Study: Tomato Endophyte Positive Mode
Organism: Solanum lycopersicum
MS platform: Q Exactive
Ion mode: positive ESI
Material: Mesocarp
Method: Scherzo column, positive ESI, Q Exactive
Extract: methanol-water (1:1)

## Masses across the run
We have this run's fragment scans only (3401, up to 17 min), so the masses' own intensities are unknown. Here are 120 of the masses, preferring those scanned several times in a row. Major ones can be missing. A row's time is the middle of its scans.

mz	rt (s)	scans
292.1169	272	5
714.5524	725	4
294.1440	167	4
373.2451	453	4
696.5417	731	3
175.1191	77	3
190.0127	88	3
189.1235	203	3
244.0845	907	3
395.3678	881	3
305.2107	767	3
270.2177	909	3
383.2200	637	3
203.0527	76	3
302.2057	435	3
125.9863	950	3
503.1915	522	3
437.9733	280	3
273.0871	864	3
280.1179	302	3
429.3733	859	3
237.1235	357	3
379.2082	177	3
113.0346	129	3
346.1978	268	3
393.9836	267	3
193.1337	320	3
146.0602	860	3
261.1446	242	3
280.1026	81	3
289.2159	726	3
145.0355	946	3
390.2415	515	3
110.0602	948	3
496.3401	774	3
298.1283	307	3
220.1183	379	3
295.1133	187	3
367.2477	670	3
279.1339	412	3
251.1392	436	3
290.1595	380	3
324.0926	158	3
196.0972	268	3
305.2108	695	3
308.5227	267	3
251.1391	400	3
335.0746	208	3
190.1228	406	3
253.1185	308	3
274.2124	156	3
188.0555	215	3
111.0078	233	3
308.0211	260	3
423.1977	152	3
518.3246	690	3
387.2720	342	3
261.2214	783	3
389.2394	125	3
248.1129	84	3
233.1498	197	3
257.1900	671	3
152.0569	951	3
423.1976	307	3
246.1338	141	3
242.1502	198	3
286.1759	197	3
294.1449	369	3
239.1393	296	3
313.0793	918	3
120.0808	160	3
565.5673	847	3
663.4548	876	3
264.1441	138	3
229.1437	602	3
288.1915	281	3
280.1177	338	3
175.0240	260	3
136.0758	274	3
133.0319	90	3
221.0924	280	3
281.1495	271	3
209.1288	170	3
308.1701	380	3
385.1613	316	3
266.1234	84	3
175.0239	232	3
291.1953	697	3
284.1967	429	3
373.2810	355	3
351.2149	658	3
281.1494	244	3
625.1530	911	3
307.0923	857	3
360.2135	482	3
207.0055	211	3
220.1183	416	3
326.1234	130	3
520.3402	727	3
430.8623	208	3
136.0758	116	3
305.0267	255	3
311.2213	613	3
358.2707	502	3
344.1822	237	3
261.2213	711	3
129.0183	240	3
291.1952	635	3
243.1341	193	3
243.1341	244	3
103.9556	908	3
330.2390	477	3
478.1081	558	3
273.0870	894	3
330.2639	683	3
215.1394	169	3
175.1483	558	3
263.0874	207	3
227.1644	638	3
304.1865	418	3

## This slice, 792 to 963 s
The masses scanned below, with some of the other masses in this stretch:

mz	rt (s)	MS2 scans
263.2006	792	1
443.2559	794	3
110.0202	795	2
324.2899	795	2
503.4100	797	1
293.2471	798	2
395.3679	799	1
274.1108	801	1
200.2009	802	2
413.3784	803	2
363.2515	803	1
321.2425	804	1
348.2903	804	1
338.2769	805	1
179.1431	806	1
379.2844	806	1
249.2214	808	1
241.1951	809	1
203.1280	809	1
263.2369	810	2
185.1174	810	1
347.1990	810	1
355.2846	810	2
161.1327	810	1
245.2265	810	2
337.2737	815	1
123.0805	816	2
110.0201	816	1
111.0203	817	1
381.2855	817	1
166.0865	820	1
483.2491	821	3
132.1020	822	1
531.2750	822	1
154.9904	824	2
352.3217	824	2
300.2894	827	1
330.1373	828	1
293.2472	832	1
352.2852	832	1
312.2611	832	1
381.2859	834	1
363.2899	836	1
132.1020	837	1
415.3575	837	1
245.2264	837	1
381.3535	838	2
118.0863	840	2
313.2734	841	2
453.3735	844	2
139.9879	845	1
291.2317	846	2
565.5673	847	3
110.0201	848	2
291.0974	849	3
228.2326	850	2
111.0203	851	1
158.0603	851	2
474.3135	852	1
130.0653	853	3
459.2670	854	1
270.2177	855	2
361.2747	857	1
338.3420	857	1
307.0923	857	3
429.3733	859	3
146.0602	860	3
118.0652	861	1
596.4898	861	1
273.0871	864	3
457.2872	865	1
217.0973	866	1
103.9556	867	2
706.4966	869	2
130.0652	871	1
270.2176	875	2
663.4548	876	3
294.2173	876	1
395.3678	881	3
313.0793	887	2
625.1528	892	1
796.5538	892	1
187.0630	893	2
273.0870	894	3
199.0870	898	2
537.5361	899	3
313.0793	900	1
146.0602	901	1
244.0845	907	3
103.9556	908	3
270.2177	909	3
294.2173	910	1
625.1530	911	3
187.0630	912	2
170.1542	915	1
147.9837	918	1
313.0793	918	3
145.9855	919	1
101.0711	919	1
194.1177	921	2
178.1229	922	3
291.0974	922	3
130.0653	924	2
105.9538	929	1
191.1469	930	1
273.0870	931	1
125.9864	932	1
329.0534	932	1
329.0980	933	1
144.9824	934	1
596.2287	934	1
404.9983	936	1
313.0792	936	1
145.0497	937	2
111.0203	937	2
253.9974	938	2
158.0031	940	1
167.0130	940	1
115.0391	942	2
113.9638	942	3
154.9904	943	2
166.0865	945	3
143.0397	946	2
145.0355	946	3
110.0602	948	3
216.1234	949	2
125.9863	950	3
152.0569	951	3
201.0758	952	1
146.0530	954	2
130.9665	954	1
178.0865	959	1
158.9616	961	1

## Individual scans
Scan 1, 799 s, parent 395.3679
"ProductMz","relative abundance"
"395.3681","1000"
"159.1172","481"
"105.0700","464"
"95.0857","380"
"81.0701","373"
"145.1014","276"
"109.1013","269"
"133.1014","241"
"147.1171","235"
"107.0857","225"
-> Ion C29H47+, likely [M+H-2H2O]+ of C29H50O2; structure open. Confidence 0.85.
Annotated peaks:
- 395.3681 C29H47+ (precursor)
- 159.1172 C12H15+
- 147.1171 C11H15+
- 145.1014 C11H13+
- 133.1014 C10H13+
- 109.1013 C8H13+
- 107.0857 C8H11+
- 105.0700 C8H9+
- 95.0857 C7H11+
- 81.0701 C6H9+

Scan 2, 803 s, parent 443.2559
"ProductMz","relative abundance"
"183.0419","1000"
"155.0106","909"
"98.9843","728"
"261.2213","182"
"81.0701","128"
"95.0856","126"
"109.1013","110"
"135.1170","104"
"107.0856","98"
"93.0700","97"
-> Best ion formula, uncertain: C23H40O6P+. Another ion of the same compound would help confirm this. Confidence 0.77.
Annotated peaks:
- 261.2213 C18H29O+
- 183.0419 C5H12O5P+
- 155.0106 C3H8O5P+
- 135.1170 C10H15+
- 109.1013 C8H13+
- 107.0856 C8H11+
- 98.9843 H4O4P+
- 95.0856 C7H11+
- 93.0700 C7H9+
- 81.0701 C6H9+

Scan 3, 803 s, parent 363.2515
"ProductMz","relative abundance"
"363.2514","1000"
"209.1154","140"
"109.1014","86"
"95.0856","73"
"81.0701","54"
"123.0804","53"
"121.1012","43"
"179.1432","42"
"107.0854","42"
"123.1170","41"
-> Best ion formula, uncertain: C20H36NaO4+. Confidence 0.70.
Annotated peaks:
- 363.2514 C20H36NaO4+ (precursor)
- 209.1154 C10H18NaO3+
- 179.1432 C12H19O+
- 123.1170 C9H15+
- 123.0804 C8H11O+
- 121.1012 C9H13+
- 109.1014 C8H13+
- 107.0854 C8H11+
- 95.0856 C7H11+
- 81.0701 C6H9+

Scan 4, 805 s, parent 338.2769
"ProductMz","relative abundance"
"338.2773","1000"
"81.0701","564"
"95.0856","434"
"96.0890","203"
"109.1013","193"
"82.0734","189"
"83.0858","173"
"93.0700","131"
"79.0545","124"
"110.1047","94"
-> A weak lead: MG 18:2, C21H38O4, [M+H-H2O]+. What was isolated is the M+1 isotope of that ion. Confidence 0.53.

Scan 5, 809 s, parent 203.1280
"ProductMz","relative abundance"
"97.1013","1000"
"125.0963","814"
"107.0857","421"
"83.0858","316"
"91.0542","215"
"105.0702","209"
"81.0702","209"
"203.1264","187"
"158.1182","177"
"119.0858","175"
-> Small ions: 158.1182 C8H16NO2+, 125.0963 C8H13O+, 97.1013 C7H13+, 83.0858 C6H11+, 81.0702 C6H9+. No formula scored well. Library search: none.

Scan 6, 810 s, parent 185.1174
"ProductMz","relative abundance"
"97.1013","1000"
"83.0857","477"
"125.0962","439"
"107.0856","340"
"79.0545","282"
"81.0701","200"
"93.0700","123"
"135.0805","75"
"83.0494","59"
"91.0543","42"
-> [M+H-H2O]+ of C10H18O4; best candidate, uncertain: COC(=O)CCCCCCCC(=O)O. Confidence 0.60.
Annotated peaks:
- 135.0805 C9H11O+
- 125.0962 C8H13O+
- 107.0856 C8H11+
- 97.1013 C7H13+
- 93.0700 C7H9+
- 91.0543 C7H7+
- 83.0857 C6H11+
- 83.0494 C5H7O+
- 81.0701 C6H9+
- 79.0545 C6H7+
Possible structures for C10H18O4 [M+H-H2O]+ (probability):
- COC(=O)CCCCCCCC(=O)O (0.60)
- Sebacic acid, O=C(O)CCCCCCCCC(=O)O (0.06)
- something else (0.34)

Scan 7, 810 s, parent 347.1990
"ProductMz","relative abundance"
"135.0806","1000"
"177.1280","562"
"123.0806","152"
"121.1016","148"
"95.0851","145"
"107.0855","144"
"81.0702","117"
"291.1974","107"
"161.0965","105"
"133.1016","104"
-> Small ions: 135.0806 C9H11O+, 133.1016 C10H13+, 123.0806 C8H11O+, 121.1016 C9H13+, 107.0855 C8H11+, 95.0851 C7H11+, 81.0702 C6H9+. No formula scored well. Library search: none.

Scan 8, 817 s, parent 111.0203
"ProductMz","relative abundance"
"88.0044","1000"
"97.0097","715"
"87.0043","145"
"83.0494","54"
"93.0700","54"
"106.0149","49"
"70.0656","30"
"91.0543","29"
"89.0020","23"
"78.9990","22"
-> No formula scored well. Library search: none.

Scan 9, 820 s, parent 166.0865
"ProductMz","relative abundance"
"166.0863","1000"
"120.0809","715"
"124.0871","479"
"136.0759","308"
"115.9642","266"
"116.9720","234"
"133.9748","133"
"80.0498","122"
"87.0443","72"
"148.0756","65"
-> Ion C9H12NO2+, likely [M+H]+ of C9H11NO2; structure open. Confidence 0.72.
Annotated peaks:
- 166.0863 C9H12NO2+ (precursor)
- 148.0756 C9H10NO+
- 136.0759 C8H10NO+
- 120.0809 C8H10N+
- 87.0443 C4H7O2+
- 80.0498 C5H6N+
Possible structures for C9H11NO2 [M+H]+ (probability):
- Phenylalanine, NC(Cc1ccccc1)C(=O)O (0.09)
- 3-(hydroxymethyl)-6,7-dihydro-5H-indolizin-8-one, O=C1CCCn2c(CO)ccc21 (0.03)
- something else (0.88)

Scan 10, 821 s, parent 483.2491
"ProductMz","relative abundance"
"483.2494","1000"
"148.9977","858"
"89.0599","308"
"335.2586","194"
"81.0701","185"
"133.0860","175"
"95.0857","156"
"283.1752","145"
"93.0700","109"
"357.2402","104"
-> Tentative formulas, best first: C27H35N2O6+, score 0.83; C23H41NaO7P+, score 0.09. If right, neutral C27H34N2O6, [M+H]+. Under C27H35N2O6+: peaks explained: 95.0857 C7H11+, 93.0700 C7H9+, 81.0701 C6H9+. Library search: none.

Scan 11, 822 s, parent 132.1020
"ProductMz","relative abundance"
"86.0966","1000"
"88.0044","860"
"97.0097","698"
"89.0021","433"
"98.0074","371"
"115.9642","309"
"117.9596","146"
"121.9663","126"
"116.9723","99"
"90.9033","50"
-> Tentatively Leucine, CC(C)CC(N)C(=O)O or a related isomer (C6H13NO2, [M+H]+). Much of the strong signal is not assigned to this ion.

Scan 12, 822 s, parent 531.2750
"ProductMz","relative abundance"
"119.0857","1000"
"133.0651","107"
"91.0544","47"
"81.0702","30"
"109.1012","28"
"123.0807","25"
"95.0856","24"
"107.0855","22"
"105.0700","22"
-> Tentative formulas, best first: C33H39O6+, score 0.74; C21H43N2O13+, score 0.08. Under C33H39O6+: fragment formulas: 133.0651 C9H9O+, 119.0857 C9H11+, 91.0544 C7H7+. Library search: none.

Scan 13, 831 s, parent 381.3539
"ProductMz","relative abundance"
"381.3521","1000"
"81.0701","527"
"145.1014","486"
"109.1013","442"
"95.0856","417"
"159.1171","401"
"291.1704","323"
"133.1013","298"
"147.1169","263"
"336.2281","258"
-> Small ions: 159.1171 C12H15+, 147.1169 C11H15+, 145.1014 C11H13+, 133.1013 C10H13+, 109.1013 C8H13+, 95.0856 C7H11+, 81.0701 C6H9+. No formula scored well. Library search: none.

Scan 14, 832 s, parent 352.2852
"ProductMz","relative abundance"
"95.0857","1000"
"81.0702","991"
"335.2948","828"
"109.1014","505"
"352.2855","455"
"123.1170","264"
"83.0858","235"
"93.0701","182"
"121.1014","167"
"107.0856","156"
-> Ion formula C21H38NO3+; adduct and structure open. Confidence 0.99.
Annotated peaks:
- 352.2855 C21H38NO3+ (precursor)
- 123.1170 C9H15+
- 121.1014 C9H13+
- 109.1014 C8H13+
- 107.0856 C8H11+
- 95.0857 C7H11+
- 93.0701 C7H9+
- 83.0858 C6H11+
- 81.0702 C6H9+

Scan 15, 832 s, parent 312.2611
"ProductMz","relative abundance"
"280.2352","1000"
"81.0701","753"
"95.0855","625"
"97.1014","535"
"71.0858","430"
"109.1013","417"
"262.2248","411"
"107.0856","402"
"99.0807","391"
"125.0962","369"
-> Best ion formula, uncertain: C19H35O3+. What was isolated is the M+1 isotope of that ion. Confidence 0.85.

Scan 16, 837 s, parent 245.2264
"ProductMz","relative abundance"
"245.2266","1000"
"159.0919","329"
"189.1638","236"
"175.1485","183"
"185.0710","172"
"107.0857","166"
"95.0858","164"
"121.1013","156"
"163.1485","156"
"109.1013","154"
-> Neutral losses: C4H8 to 189.1638. Small ions: 163.1485 C12H19+, 121.1013 C9H13+, 109.1013 C8H13+, 107.0857 C8H11+, 95.0858 C7H11+. No formula scored well. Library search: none.

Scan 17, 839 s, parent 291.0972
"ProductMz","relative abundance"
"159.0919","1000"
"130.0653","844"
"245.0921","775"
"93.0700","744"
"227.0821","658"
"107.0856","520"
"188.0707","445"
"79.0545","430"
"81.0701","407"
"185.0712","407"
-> Tentatively Malonyltryptophan, O=C(O)CC(=O)NC(Cc1c[nH]c2ccccc12)C(=O)O or a related isomer (C14H14N2O5, [M+H]+). Confidence 0.58.
Annotated peaks:
- 245.0921 C13H13N2O3+
- 227.0821 C13H11N2O2+
- 188.0707 C11H10NO2+
- 185.0712 C11H9N2O+
- 159.0919 C10H11N2+
- 130.0653 C9H8N+
- 107.0856 C8H11+
- 93.0700 C7H9+
- 81.0701 C6H9+
- 79.0545 C6H7+
Possible structures for C14H14N2O5 [M+H]+ (probability):
- Malonyltryptophan, O=C(O)CC(=O)NC(Cc1c[nH]c2ccccc12)C(=O)O (0.34)
- something else (0.66)

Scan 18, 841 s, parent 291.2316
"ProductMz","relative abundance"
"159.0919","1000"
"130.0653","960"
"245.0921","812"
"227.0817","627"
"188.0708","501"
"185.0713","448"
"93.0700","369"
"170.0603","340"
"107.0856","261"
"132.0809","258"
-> Ion formula C19H31O2+; adduct and structure open. A better scan would help confirm this. Much of the strong signal is not assigned to this ion.

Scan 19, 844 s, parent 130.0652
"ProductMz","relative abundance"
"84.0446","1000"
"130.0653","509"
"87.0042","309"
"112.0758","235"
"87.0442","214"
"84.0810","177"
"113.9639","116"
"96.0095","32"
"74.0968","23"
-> Ion formula C9H8N+; adduct and structure open. Possibly formed in the source. Much of the strong signal is not assigned to this ion.

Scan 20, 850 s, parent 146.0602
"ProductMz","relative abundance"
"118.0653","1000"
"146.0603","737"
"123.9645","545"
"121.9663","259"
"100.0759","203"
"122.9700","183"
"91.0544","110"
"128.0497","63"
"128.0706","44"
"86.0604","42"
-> Ion formula C9H8NO+; adduct and structure open.

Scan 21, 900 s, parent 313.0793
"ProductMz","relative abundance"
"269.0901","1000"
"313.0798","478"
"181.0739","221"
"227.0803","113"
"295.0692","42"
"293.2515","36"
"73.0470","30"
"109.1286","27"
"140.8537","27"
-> Likely Malonyltryptophan, O=C(O)CC(=O)NC(Cc1c[nH]c2ccccc12)C(=O)O or a close isomer (C14H14N2O5, [M+Na]+). Confidence 0.79. Class: Carboxylic acids and derivatives.
Annotated peaks:
- 313.0798 C14H14N2NaO5+ (precursor)
- 295.0692 C14H12N2NaO4+
- 269.0901 C13H14N2NaO3+
- 227.0803 C11H12N2NaO2+
- 181.0739 C10H10N2Na+
Possible structures for C14H14N2O5 [M+Na]+ (probability):
- Malonyltryptophan, O=C(O)CC(=O)NC(Cc1c[nH]c2ccccc12)C(=O)O (0.47)
- something else (0.53)

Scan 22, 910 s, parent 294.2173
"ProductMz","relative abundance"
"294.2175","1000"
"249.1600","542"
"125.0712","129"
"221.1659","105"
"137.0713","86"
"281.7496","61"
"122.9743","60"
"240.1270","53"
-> Neutral losses: C2H7N to 249.1600. Tentative formulas, best first: C16H28N3O2+, score 0.59. Under C16H28N3O2+: assigned ions: 249.1600 C14H21N2O2+, 221.1659 C13H21N2O+, 137.0713 C7H9N2O+, 125.0712 C6H9N2O+. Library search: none.

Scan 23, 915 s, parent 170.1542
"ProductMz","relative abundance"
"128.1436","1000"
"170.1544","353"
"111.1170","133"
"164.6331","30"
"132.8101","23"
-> Ion C10H20NO+, likely [M+H]+ of C10H19NO; structure open. Confidence 0.92.
Annotated peaks:
- 170.1544 C10H20NO+ (precursor)
- 128.1436 C8H18N+
- 111.1170 C8H15+

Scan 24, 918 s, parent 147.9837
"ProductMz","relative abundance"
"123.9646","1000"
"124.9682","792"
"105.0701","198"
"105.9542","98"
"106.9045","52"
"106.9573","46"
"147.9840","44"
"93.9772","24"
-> Reads as inorganic or metal-containing ion. Confidence 0.80.

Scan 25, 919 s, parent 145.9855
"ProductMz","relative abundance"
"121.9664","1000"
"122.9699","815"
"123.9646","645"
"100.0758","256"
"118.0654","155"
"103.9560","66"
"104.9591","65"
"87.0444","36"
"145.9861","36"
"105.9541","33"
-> Reads as inorganic or metal-containing ion. Confidence 0.80.

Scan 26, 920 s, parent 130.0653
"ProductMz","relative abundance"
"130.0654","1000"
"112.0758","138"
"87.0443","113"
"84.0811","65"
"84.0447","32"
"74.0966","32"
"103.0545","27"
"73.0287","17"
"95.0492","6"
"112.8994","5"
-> Ion formula C9H8N+; adduct and structure open. Possibly formed in the source.

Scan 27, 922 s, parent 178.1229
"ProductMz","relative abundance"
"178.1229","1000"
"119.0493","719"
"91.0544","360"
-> Ion formula C11H16NO+; adduct and structure open. Confidence 1.00.
Annotated peaks:
- 178.1229 C11H16NO+ (precursor)
- 119.0493 C8H7O+
- 91.0544 C7H7+
Possible structures for C11H16NO [M]+ (probability):
- trimethyl(phenacyl)azanium, C[N+](C)(C)CC(=O)c1ccccc1 (0.28)
- (2-formylphenyl)methyl-trimethylazanium, C[N+](C)(C)Cc1ccccc1C=O (0.18)
- [(E)-2-(4-hydroxyphenyl)ethenyl]-trimethylazanium, C[N+](C)(C)C=Cc1ccc(O)cc1 (0.13)
- trimethyl-(4-methylbenzoyl)azanium, Cc1ccc(C(=O)[N+](C)(C)C)cc1 (0.05)
- something else (0.36)

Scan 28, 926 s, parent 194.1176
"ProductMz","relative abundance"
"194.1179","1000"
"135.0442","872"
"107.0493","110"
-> Ion formula C11H16NO2+; adduct and structure open. Confidence 0.99.
Annotated peaks:
- 194.1179 C11H16NO2+ (precursor)
- 135.0442 C8H7O2+
- 107.0493 C7H7O+

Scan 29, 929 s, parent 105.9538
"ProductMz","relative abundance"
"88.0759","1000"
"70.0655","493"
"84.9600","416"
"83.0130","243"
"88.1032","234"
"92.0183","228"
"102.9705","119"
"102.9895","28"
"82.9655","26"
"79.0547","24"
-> No formula scored well. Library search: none.

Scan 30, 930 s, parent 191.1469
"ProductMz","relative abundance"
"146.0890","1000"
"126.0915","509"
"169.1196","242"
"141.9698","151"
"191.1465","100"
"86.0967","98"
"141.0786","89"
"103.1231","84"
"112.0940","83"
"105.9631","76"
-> Neutral losses: C2H7N to 146.0890. No formula scored well. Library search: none.

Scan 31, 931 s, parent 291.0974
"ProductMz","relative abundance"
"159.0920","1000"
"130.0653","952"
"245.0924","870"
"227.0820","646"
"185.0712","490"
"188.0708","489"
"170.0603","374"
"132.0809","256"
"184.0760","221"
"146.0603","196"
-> [M+H]+ of C14H14N2O5; best candidate, uncertain: Malonyltryptophan, O=C(O)CC(=O)NC(Cc1c[nH]c2ccccc12)C(=O)O. Confidence 0.52. Class: Carboxylic acids and derivatives.
Annotated peaks:
- 245.0924 C13H13N2O3+
- 227.0820 C13H11N2O2+
- 188.0708 C11H10NO2+
- 185.0712 C11H9N2O+
- 184.0760 C12H10NO+
- 170.0603 C11H8NO+
- 159.0920 C10H11N2+
- 146.0603 C9H8NO+
- 132.0809 C9H10N+
- 130.0653 C9H8N+
Possible structures for C14H14N2O5 [M+H]+ (probability):
- Malonyltryptophan, O=C(O)CC(=O)NC(Cc1c[nH]c2ccccc12)C(=O)O (0.52)
- something else (0.48)

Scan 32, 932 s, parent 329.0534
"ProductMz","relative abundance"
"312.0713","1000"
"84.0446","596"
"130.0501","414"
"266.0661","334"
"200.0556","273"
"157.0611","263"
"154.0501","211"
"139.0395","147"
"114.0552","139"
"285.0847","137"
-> Ion formula C14H14KN2O5+; adduct and structure open. Another ion of the same compound would help confirm this. Confidence 0.94.
Annotated peaks:
- 200.0556 C8H10NO5+
- 157.0611 C6H9N2O3+
- 154.0501 C7H8NO3+
- 139.0395 C7H7O3+
- 130.0501 C5H8NO3+
- 114.0552 C5H8NO2+
- 84.0446 C4H6NO+

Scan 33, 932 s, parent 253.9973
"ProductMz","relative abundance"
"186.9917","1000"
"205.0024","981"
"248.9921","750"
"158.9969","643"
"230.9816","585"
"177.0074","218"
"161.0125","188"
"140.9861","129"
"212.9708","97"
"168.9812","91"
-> Reads as metal adduct ion. Confidence 0.85.

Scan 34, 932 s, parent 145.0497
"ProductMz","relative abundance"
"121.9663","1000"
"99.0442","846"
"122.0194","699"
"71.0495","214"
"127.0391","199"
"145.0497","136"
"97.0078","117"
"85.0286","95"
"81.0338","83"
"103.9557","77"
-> Ion formula C6H9O4+; adduct and structure open. A better scan would help confirm this. Much of the strong signal is not assigned to this ion.

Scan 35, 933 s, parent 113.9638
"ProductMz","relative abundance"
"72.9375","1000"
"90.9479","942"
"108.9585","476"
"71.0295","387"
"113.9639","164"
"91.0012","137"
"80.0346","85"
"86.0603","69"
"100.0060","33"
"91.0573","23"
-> Probably not a sample metabolite as such: iron adduct ion, FeC2H4NO+. Confidence 0.97.

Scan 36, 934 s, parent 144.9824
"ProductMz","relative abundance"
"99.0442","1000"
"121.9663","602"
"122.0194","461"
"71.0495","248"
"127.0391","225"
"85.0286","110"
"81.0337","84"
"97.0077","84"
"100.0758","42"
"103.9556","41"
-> Reads as inorganic or metal-containing ion. A better scan would help confirm this. Confidence 0.78.

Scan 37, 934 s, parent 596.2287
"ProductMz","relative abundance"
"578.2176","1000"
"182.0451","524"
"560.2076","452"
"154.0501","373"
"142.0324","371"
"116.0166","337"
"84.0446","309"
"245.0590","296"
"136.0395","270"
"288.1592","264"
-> Neutral losses: H2O to 578.2176, 2 H2O to 560.2076. Small ions: 154.0501 C7H8NO3+, 84.0446 C4H6NO+. Possible markers: 84.0446 (glutamate or glutamine fragment). Tentative formulas, best first: C30H39NNaO8S+, score 0.22. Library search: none.

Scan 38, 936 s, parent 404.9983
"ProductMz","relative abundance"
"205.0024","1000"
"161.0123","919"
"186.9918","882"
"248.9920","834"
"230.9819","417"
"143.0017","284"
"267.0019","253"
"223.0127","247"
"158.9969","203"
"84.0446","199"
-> Small ions: 84.0446 C4H6NO+. Possible markers: 84.0446 (glutamate or glutamine fragment). Tentative formulas, best first: C11H9N4O11S+, score 0.21. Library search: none.

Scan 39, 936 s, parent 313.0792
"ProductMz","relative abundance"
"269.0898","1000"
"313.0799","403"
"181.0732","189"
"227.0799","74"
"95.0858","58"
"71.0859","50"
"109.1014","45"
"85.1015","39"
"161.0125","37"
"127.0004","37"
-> Likely Malonyltryptophan, O=C(O)CC(=O)NC(Cc1c[nH]c2ccccc12)C(=O)O or a close isomer (C14H14N2O5, [M+Na]+). Confidence 0.77. Class: Carboxylic acids and derivatives.
Annotated peaks:
- 313.0799 C14H14N2NaO5+ (precursor)
- 269.0898 C13H14N2NaO3+
- 227.0799 C11H12N2NaO2+
- 181.0732 C10H10N2Na+
- 95.0858 C7H11+
Possible structures for C14H14N2O5 [M+Na]+ (probability):
- Malonyltryptophan, O=C(O)CC(=O)NC(Cc1c[nH]c2ccccc12)C(=O)O (0.46)
- something else (0.54)

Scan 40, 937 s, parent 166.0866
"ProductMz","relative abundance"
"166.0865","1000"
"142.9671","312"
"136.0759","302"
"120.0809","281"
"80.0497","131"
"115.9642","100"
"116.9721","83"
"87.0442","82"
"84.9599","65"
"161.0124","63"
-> Ion formula C9H12NO2+; adduct and structure open. Confidence 0.91.
Annotated peaks:
- 166.0865 C9H12NO2+ (precursor)
- 136.0759 C8H10NO+
- 120.0809 C8H10N+
- 87.0442 C4H7O2+
- 80.0497 C5H6N+

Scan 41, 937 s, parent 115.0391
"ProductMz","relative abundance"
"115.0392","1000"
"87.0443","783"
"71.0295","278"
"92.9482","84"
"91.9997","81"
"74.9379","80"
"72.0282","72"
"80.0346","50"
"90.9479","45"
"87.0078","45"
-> Ion C5H7O3+, likely [M+H]+ of C5H6O3; structure open. Confidence 0.80.
Annotated peaks:
- 115.0392 C5H7O3+ (precursor)
- 87.0443 C4H7O2+
- 87.0078 C3H3O3+

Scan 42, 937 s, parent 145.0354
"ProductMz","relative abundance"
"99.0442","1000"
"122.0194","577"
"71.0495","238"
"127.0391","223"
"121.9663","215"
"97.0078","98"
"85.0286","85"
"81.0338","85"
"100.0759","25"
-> Small ions: 99.0442 C5H7O2+, 85.0286 C4H5O2+, 71.0495 C4H7O+. No formula scored well. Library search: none.

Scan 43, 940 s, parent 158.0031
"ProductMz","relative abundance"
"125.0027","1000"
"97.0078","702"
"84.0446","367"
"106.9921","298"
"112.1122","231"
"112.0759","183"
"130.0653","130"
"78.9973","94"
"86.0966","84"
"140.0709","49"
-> No formula scored well. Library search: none.

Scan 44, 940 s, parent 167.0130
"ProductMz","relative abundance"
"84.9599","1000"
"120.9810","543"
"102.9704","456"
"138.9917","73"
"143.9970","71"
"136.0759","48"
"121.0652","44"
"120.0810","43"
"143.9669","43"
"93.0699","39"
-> Reads as inorganic or metal-containing ion. Confidence 0.80.

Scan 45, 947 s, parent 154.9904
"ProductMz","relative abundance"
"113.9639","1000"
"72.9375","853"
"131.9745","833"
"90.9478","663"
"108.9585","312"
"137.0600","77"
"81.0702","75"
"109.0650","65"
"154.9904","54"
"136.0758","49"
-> Reads as inorganic or metal-containing ion. Confidence 0.80.

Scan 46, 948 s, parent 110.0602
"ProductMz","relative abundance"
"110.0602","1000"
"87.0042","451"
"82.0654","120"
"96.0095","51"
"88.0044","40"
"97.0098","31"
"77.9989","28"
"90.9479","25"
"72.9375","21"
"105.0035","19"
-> Ion formula C6H8NO+; adduct and structure open. A better scan would help confirm this.

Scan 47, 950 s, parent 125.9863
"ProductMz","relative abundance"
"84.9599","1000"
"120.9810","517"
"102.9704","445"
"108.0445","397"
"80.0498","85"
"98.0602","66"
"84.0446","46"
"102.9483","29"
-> Probably not a sample metabolite as such: calcium adduct ion, CaC3H4NO2+. Confidence 0.65.

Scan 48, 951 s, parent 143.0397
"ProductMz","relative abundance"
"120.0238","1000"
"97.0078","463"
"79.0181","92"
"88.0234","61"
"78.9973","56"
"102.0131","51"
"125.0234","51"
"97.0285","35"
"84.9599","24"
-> No formula scored well. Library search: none.

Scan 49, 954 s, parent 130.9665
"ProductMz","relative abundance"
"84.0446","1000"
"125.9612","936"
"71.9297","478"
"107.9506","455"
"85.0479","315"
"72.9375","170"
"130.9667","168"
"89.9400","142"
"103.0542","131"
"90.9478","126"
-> Probably not a sample metabolite as such: iron adduct ion, FeC2H5NO2+. Confidence 0.97.

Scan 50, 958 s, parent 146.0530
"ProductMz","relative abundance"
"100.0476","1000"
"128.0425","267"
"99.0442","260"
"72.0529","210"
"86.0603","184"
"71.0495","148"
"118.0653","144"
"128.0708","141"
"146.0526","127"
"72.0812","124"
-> Ion formula C6H9O4+; adduct and structure open. What was isolated is the M+1 isotope of that ion.

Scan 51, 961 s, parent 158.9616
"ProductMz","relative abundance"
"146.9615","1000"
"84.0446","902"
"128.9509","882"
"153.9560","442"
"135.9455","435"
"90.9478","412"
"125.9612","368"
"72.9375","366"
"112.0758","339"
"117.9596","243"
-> Reads as salt cluster ion. Confidence 0.80.

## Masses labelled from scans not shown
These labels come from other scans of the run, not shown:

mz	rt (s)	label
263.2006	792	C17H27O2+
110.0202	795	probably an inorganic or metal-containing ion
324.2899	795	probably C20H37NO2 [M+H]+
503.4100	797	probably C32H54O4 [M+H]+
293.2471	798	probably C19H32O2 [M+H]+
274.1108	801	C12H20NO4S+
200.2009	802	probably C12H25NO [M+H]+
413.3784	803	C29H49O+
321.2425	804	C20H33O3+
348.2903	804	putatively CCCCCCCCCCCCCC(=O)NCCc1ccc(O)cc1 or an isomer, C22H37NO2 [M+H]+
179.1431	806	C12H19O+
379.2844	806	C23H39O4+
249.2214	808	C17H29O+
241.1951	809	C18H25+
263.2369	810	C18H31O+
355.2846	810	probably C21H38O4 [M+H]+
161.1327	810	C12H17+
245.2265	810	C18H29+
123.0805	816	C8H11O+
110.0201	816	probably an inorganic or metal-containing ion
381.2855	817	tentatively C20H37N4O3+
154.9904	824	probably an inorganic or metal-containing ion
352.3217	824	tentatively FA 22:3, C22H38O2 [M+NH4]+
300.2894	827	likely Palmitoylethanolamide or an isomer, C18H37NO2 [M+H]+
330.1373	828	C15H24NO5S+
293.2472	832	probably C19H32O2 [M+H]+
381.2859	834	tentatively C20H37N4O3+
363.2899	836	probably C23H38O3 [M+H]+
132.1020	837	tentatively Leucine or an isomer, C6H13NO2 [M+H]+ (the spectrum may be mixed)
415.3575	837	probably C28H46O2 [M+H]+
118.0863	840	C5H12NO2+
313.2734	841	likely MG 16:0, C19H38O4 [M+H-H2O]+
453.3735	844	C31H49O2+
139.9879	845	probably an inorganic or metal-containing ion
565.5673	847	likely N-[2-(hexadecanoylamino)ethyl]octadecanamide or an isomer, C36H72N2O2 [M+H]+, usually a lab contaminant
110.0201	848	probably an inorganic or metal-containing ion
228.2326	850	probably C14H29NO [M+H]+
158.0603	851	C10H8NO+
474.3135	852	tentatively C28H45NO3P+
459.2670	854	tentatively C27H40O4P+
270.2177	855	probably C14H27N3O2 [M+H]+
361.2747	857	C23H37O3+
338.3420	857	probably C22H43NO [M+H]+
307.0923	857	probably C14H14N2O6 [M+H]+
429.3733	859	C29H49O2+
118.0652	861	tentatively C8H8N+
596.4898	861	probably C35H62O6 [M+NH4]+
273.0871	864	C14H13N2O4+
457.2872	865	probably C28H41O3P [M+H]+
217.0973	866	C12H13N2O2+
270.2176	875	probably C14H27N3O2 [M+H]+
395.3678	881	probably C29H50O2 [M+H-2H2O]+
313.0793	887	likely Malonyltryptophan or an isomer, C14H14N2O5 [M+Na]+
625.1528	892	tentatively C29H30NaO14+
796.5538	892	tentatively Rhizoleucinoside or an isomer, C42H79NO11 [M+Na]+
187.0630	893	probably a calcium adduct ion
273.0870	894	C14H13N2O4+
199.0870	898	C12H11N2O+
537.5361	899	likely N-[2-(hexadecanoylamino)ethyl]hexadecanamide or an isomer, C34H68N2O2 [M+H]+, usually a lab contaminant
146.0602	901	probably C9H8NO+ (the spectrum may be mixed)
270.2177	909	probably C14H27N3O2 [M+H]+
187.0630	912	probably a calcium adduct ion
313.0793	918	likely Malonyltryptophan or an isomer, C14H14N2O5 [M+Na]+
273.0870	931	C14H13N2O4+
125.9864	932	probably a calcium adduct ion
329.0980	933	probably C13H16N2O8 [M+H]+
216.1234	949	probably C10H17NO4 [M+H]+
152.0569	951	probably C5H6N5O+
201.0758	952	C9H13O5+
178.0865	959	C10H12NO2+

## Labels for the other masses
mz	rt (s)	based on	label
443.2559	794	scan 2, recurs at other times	tentatively C23H40O6P+ (perhaps background, or a peak's tail)
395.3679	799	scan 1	probably C29H50O2 [M+H-2H2O]+
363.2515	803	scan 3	tentatively C20H36NaO4+
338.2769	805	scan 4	perhaps an isotope peak of C21H37O3+
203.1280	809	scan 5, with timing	probably [M+H]+ of the molecule that gives 185.1174 (tentatively COC(=O)CCCCCCCC(=O)O)
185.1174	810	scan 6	tentatively COC(=O)CCCCCCCC(=O)O, C10H18O4 [M+H-H2O]+
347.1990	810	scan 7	unlabelled
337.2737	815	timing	probably [M+H-H2O]+ of the molecule that gives 355.2846 (C21H38O4)
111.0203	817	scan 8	unlabelled
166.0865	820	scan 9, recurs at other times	probably C9H11NO2 [M+H]+ (perhaps background, or a peak's tail)
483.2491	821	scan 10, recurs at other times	unlabelled (perhaps background, or a peak's tail)
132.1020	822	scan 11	tentatively Leucine or an isomer, C6H13NO2 [M+H]+ (the spectrum may be mixed)
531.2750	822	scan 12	unlabelled
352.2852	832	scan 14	C21H38NO3+
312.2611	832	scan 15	perhaps an isotope peak of C19H35O3+
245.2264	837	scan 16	unlabelled
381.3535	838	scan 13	unlabelled
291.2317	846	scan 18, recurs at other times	probably C19H31O2+ (the spectrum may be mixed) (perhaps background, or a peak's tail)
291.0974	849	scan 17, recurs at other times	tentatively Malonyltryptophan or an isomer, C14H14N2O5 [M+H]+ (perhaps background, or a peak's tail)
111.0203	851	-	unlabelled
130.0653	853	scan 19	probably C9H8N+ (the spectrum may be mixed)
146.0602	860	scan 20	probably C9H8NO+
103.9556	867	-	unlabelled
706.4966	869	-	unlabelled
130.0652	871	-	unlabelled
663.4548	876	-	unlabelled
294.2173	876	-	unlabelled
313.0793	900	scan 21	likely Malonyltryptophan or an isomer, C14H14N2O5 [M+Na]+
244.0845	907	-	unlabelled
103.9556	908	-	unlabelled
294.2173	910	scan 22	unlabelled
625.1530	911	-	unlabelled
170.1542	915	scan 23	probably C10H19NO [M+H]+
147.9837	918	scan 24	probably an inorganic or metal-containing ion
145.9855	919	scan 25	probably an inorganic or metal-containing ion
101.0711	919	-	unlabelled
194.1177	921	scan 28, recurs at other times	C11H16NO2+ (perhaps background, or a peak's tail)
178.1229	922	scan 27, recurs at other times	C11H16NO+ (perhaps background, or a peak's tail)
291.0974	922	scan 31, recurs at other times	tentatively Malonyltryptophan, C14H14N2O5 [M+H]+ (perhaps background, or a peak's tail)
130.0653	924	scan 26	probably C9H8N+
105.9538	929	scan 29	unlabelled
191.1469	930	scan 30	unlabelled
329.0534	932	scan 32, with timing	probably [M+K]+ of the molecule that gives 313.0792 (likely Malonyltryptophan or an isomer)
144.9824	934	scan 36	probably an inorganic or metal-containing ion
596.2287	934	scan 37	unlabelled
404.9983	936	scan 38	unlabelled
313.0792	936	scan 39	likely Malonyltryptophan or an isomer, C14H14N2O5 [M+Na]+
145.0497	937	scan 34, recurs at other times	probably C6H9O4+ (the spectrum may be mixed) (perhaps background, or a peak's tail)
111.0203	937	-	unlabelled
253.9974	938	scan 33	probably a metal adduct ion
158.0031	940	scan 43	unlabelled
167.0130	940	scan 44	probably an inorganic or metal-containing ion
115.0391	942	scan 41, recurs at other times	probably C5H6O3 [M+H]+ (perhaps background, or a peak's tail)
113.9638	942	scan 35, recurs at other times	probably an iron adduct ion (perhaps background, or a peak's tail)
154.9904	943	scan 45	probably an inorganic or metal-containing ion
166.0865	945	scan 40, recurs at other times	C9H12NO2+ (perhaps background, or a peak's tail)
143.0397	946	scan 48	unlabelled
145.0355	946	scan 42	unlabelled
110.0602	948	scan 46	probably C6H8NO+
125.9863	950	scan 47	probably a calcium adduct ion
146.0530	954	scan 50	perhaps an isotope peak of C6H9O4+
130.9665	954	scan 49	probably an iron adduct ion
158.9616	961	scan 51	probably a salt cluster ion

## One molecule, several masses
- At 810 s, 2 masses probably come from one molecule, tentatively COC(=O)CCCCCCCC(=O)O (C10H18O4): 185.1174 [M+H-H2O]+ and 203.1280 [M+H]+.
- At 810 s, 2 masses probably come from one molecule, C21H38O4: 355.2846 [M+H]+ and 337.2737 [M+H-H2O]+.
- At 936 s, 2 masses probably come from one molecule, likely Malonyltryptophan or an isomer (C14H14N2O5): 313.0792 [M+Na]+ and 329.0534 [M+K]+.